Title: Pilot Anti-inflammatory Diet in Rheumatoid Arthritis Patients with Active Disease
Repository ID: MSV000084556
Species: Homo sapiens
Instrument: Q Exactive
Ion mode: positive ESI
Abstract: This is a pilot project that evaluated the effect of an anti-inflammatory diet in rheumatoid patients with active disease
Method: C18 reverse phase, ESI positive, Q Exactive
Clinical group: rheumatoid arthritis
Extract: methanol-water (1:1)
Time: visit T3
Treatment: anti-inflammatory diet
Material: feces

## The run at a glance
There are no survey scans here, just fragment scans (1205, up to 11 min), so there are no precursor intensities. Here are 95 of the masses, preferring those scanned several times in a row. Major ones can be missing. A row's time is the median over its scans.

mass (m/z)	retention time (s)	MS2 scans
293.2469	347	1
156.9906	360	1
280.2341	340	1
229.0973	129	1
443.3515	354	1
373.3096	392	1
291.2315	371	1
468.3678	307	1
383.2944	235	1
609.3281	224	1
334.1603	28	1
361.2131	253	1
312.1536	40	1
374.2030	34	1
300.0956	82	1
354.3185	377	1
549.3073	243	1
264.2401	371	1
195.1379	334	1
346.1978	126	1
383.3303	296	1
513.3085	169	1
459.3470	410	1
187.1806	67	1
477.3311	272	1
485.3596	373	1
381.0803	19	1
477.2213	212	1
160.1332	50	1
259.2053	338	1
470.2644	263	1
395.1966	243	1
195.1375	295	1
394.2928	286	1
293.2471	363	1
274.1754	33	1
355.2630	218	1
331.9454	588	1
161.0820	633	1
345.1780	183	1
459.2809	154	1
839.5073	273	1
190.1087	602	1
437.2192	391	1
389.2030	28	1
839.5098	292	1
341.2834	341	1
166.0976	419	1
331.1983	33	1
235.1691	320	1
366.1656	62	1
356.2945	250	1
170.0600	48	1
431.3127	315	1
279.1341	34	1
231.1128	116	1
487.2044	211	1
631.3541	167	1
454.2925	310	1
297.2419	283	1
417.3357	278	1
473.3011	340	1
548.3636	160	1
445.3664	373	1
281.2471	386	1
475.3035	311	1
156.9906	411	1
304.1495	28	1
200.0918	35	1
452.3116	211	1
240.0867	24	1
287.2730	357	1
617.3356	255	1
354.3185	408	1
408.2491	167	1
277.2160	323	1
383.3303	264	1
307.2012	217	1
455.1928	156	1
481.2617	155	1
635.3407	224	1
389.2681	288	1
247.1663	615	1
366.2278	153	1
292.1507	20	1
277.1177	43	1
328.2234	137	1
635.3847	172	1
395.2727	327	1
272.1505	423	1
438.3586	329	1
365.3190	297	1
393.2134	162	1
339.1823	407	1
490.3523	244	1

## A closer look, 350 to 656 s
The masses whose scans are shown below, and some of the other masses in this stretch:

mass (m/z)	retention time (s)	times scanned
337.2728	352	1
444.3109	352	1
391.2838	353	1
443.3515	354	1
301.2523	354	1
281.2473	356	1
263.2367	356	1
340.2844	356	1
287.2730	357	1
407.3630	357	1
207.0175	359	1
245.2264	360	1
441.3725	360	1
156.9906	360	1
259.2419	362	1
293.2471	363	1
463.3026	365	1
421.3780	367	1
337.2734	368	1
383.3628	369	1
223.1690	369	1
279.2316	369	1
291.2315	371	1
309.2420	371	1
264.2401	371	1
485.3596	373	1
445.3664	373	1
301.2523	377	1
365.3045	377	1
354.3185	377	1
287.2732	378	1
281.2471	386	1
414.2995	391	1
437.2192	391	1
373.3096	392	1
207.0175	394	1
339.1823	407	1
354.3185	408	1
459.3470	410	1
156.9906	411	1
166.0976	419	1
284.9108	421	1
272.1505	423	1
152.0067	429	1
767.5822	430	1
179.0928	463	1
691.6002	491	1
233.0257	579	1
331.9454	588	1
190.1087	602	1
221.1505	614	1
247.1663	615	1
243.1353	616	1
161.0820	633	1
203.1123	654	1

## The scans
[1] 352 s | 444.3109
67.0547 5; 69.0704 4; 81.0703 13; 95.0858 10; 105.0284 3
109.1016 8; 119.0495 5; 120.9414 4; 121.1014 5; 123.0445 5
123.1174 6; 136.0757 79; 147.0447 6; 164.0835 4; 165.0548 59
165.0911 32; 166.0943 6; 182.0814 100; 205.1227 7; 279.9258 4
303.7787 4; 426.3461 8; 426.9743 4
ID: Diagnostic: 136.0757 tyrosine immonium. [M+H]+ of FA 18:2 amide of tyrosine, C27H41NO4; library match, given at the level the spectrum supports.

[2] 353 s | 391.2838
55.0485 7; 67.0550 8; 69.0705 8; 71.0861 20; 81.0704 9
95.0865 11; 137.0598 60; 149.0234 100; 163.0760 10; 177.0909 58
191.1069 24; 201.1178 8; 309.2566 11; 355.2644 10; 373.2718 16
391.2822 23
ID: Composition C24H39O4+; not identified further.

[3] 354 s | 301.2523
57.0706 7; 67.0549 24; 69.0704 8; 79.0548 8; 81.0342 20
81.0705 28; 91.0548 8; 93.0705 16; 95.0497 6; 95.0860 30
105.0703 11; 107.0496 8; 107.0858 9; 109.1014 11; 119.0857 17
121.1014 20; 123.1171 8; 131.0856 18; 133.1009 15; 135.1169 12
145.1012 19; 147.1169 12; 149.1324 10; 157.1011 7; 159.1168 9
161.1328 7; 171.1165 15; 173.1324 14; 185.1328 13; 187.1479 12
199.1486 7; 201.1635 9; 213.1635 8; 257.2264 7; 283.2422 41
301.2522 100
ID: Assigned ions: 283.2422 C21H31+, 145.1012 C11H13+, 121.1014 C9H13+, 95.0860 C7H11+, 81.0705 C6H9+, 67.0549 C5H7+. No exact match. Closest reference: 22R-hydroxycholesterol (LMST01010086), CC(C)CCC(O)C(C)C1CCC2C3CC=C4CC(O)CCC4(C)C3CCC12C ([M+H-H2O]+ 385.3465), shifted by -84.0939 (-C6H12). That gives C21H33O+. The formula is firmer than the structure.

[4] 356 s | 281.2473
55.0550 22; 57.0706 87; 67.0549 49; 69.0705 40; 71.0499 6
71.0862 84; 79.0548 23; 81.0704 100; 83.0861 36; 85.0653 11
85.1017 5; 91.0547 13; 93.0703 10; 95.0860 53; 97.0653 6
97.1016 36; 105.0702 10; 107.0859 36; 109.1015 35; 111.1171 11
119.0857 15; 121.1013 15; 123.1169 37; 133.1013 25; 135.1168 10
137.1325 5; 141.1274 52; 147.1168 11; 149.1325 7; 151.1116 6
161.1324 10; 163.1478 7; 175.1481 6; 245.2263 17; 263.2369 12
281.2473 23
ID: Fragment formulas: 95.0860 C7H11+, 81.0704 C6H9+, 71.0862 C5H11+, 57.0706 C4H9+. Composition C18H33O2+; not identified further. Class: Fatty Acyls.

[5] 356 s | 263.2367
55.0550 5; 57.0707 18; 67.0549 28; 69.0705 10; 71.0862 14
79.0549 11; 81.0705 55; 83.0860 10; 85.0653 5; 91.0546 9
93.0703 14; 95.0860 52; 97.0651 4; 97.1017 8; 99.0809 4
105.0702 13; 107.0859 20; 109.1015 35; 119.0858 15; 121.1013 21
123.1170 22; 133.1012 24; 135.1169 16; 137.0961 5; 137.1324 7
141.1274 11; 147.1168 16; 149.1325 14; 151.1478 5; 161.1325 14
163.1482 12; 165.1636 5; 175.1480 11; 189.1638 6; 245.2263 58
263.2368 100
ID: Composition C18H31O+; not identified further. Class: Fatty Acyls.

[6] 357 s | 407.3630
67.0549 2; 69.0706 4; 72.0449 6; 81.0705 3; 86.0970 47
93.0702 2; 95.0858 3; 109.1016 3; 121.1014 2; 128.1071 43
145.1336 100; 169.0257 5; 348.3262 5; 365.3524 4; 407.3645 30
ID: Likely formula C25H46N2O2 ([M+H]+, ion C25H47N2O2+).

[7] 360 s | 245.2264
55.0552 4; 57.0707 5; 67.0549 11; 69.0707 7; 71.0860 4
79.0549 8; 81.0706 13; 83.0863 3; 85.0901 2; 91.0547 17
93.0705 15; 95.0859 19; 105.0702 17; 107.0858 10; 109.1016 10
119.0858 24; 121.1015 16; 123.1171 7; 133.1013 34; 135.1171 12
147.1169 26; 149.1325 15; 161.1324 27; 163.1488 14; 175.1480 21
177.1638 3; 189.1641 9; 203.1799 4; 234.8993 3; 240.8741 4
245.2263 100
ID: Composition C18H29+; not identified further.

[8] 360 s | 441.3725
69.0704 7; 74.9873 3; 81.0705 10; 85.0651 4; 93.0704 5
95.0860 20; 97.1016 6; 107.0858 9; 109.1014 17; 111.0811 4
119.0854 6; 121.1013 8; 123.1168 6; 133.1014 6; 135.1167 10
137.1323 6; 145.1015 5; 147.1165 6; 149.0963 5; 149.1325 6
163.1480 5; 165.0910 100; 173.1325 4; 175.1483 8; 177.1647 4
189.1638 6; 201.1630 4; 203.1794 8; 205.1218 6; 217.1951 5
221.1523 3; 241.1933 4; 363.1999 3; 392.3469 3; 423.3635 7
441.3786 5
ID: Peaks explained: 165.0910 C10H13O2+, 135.1167 C10H15+, 109.1014 C8H13+, 107.0858 C8H11+, 95.0860 C7H11+, 81.0705 C6H9+. Composition C30H49O2+; not identified further. Class: Prenol lipids.

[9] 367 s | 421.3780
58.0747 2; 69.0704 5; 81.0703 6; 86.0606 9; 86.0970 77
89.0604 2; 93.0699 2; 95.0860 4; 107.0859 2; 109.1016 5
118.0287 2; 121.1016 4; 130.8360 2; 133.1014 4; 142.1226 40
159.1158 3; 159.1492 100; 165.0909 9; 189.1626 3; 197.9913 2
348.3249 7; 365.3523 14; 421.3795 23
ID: Fragments: 159.1492 C8H19N2O+, 86.0970 C5H12N+. Likely formula C26H48N2O2 ([M+H]+, ion C26H49N2O2+).

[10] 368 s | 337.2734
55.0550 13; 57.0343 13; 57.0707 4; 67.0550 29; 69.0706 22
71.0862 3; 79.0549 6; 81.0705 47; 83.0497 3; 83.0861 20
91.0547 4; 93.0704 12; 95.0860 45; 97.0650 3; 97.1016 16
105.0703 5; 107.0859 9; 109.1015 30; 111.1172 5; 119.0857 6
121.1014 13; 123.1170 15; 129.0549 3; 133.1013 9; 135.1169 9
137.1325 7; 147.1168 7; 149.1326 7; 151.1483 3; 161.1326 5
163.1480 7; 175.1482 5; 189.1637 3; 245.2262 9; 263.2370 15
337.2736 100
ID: Composition C21H37O3+; not identified further.

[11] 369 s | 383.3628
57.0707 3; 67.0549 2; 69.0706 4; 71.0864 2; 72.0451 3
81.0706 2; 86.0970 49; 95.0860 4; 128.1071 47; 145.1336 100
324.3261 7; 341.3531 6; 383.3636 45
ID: Likely formula C23H46N2O2 ([M+H]+, ion C23H47N2O2+).
Structure candidates for C23H46N2O2 [M+H]+, most likely first:
CCCCCCCCCCCCCCCC(=O)NCCCCCNC(C)=O (in silico), p=0.19
something else, p=0.81

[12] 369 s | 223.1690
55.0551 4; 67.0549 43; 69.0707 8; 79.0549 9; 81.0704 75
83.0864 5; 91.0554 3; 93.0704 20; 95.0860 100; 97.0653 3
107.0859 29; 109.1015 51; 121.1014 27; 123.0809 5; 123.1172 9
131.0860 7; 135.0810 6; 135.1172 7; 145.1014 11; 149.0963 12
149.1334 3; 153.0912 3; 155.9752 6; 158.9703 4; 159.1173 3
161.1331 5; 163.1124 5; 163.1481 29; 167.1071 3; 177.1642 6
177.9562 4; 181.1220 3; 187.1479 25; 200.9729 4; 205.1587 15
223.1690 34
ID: Assigned product ions: 95.0860 C7H11+, 81.0704 C6H9+. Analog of FA 18:3; mass difference -56.0626, -C4H8. Formula C14H22O2, [M+H]+. Likely change: C4H8 fewer (shorter chain). Treat the relationship as a lead only.

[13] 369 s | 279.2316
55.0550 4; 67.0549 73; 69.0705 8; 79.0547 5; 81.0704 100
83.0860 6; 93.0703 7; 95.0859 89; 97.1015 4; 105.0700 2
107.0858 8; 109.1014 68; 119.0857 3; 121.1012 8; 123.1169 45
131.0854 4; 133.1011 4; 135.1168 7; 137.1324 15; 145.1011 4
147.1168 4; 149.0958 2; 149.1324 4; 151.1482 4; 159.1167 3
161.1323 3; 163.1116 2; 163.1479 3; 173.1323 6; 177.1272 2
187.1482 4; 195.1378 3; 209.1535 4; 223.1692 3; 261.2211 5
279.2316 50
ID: Composition C18H31O2+; not identified further. Class: Fatty Acyls.

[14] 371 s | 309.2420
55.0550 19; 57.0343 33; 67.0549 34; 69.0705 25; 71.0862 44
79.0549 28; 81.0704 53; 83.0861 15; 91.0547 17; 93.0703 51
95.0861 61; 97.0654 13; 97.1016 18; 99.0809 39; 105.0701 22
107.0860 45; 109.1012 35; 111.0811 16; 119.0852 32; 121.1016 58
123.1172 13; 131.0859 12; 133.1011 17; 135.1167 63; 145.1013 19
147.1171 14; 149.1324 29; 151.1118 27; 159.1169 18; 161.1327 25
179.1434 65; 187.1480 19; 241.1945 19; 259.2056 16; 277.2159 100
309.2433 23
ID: Neutral losses: CH4O to 277.2159. Probably FA 18:3;O methyl ester, C19H32O3, as [M+H]+.

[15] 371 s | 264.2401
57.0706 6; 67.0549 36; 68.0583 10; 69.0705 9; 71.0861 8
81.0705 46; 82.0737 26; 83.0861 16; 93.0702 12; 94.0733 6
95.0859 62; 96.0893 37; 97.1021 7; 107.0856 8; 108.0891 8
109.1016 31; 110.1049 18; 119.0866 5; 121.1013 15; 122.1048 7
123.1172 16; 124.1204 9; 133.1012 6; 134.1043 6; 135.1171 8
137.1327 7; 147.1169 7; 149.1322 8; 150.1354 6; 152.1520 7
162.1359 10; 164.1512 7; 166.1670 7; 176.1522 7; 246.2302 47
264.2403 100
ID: Neutral losses: H2O to 246.2302. A weak lead: FA 18:2, C18H32O2, [M+H-H2O]+. What was isolated is the M+1 isotope of that ion.

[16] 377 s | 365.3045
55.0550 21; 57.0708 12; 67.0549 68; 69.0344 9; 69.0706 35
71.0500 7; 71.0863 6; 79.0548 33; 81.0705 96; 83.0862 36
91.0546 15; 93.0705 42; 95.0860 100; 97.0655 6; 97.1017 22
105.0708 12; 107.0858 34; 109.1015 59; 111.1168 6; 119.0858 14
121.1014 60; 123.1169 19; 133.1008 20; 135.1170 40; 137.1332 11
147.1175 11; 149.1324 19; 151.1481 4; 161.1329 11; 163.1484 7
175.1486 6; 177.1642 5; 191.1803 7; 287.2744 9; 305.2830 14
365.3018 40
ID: Composition C23H41O3+; not identified further.

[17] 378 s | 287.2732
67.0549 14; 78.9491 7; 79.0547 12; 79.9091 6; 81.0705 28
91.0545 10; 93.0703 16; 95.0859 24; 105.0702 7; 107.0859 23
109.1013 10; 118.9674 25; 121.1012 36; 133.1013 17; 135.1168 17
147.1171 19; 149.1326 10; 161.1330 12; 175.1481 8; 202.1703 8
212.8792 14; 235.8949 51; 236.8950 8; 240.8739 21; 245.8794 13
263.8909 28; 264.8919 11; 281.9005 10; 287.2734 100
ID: Peaks explained: 121.1012 C9H13+, 107.0859 C8H11+, 95.0859 C7H11+, 81.0705 C6H9+. Best ion formula, uncertain: C21H35+.
Structure candidates for C21H34 [M+H]+, most likely first:
CCC1(C)CCCC2(C)C3=C(C=C(C(C)C)CC3)CCC12, p=0.14
CCC1CCC2C3CCC4CCC=CC4(C)C3CCC12C, p=0.10
CCC1CCC2C3=CCC4CCCCC4(C)C3CCC12C, p=0.05
something else, p=0.71

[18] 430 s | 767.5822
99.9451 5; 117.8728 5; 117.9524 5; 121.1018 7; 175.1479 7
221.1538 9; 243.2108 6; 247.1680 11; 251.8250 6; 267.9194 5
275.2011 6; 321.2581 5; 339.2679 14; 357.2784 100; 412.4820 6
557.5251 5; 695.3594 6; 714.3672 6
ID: Likely formula C48H78O7 ([M+H]+, ion C48H79O7+). Class: Steroids and steroid derivatives.
Structure candidates for C48H78O7 [M+H]+, most likely first:
CC(CCC(=O)OC1CCC2(C)C(C1)CC(O)C1C2CCC2(C)C(C(C)CCC(=O)O)CCC12)C1CCC2C3C(O)CC4CC(O)CCC4(C)C3CCC12C, p=0.10
something else, p=0.90

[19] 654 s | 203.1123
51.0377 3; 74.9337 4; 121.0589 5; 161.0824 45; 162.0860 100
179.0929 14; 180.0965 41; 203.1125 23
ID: Composition C10H12N5+; not identified further. What was isolated is the M+1 isotope of that ion.

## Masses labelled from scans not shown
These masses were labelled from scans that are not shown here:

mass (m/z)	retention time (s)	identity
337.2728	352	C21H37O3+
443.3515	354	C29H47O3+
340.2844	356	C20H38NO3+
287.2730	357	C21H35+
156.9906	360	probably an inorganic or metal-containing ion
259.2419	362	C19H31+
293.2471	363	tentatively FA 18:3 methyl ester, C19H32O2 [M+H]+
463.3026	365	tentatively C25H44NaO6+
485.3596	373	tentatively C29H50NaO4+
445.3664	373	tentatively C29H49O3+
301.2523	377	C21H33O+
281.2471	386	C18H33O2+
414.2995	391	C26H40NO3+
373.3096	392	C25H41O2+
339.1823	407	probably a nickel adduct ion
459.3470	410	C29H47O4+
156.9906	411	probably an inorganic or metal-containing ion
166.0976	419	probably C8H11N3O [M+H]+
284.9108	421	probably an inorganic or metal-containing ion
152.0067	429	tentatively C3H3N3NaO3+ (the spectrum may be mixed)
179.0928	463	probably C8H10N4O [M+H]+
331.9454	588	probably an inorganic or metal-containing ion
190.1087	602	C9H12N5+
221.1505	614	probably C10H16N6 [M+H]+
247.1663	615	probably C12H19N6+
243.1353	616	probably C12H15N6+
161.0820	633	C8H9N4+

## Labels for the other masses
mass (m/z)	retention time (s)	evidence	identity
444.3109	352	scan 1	putatively FA 18:2 amide of tyrosine, C27H41NO4 [M+H]+
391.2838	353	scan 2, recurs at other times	C24H39O4+ (perhaps background, or a peak's tail)
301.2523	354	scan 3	C21H33O+
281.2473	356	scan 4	C18H33O2+
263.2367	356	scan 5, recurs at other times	C18H31O+ (perhaps background, or a peak's tail)
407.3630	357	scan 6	probably C25H46N2O2 [M+H]+
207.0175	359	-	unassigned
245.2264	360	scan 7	C18H29+
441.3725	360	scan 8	C30H49O2+
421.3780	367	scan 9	probably C26H48N2O2 [M+H]+
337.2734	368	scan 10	C21H37O3+
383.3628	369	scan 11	probably C23H46N2O2 [M+H]+
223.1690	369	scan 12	probably C14H22O2 [M+H]+
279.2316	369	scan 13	C18H31O2+
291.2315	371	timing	probably [M+H-H2O]+ of the molecule that gives 309.2420 (likely FA 18:3;O methyl ester)
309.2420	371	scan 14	likely FA 18:3;O methyl ester, C19H32O3 [M+H]+
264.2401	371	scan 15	perhaps an isotope peak of C18H31O+
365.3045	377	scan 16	C23H41O3+
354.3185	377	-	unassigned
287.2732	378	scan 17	tentatively C21H35+
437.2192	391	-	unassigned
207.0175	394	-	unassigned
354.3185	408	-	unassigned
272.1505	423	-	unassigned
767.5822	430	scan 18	probably C48H78O7 [M+H]+
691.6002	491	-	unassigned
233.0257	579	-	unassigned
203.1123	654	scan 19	perhaps an isotope peak of C10H12N5+

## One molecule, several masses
- At 371 s, 2 masses probably come from one molecule, likely FA 18:3;O methyl ester (C19H32O3): 309.2420 [M+H]+ and 291.2315 [M+H-H2O]+.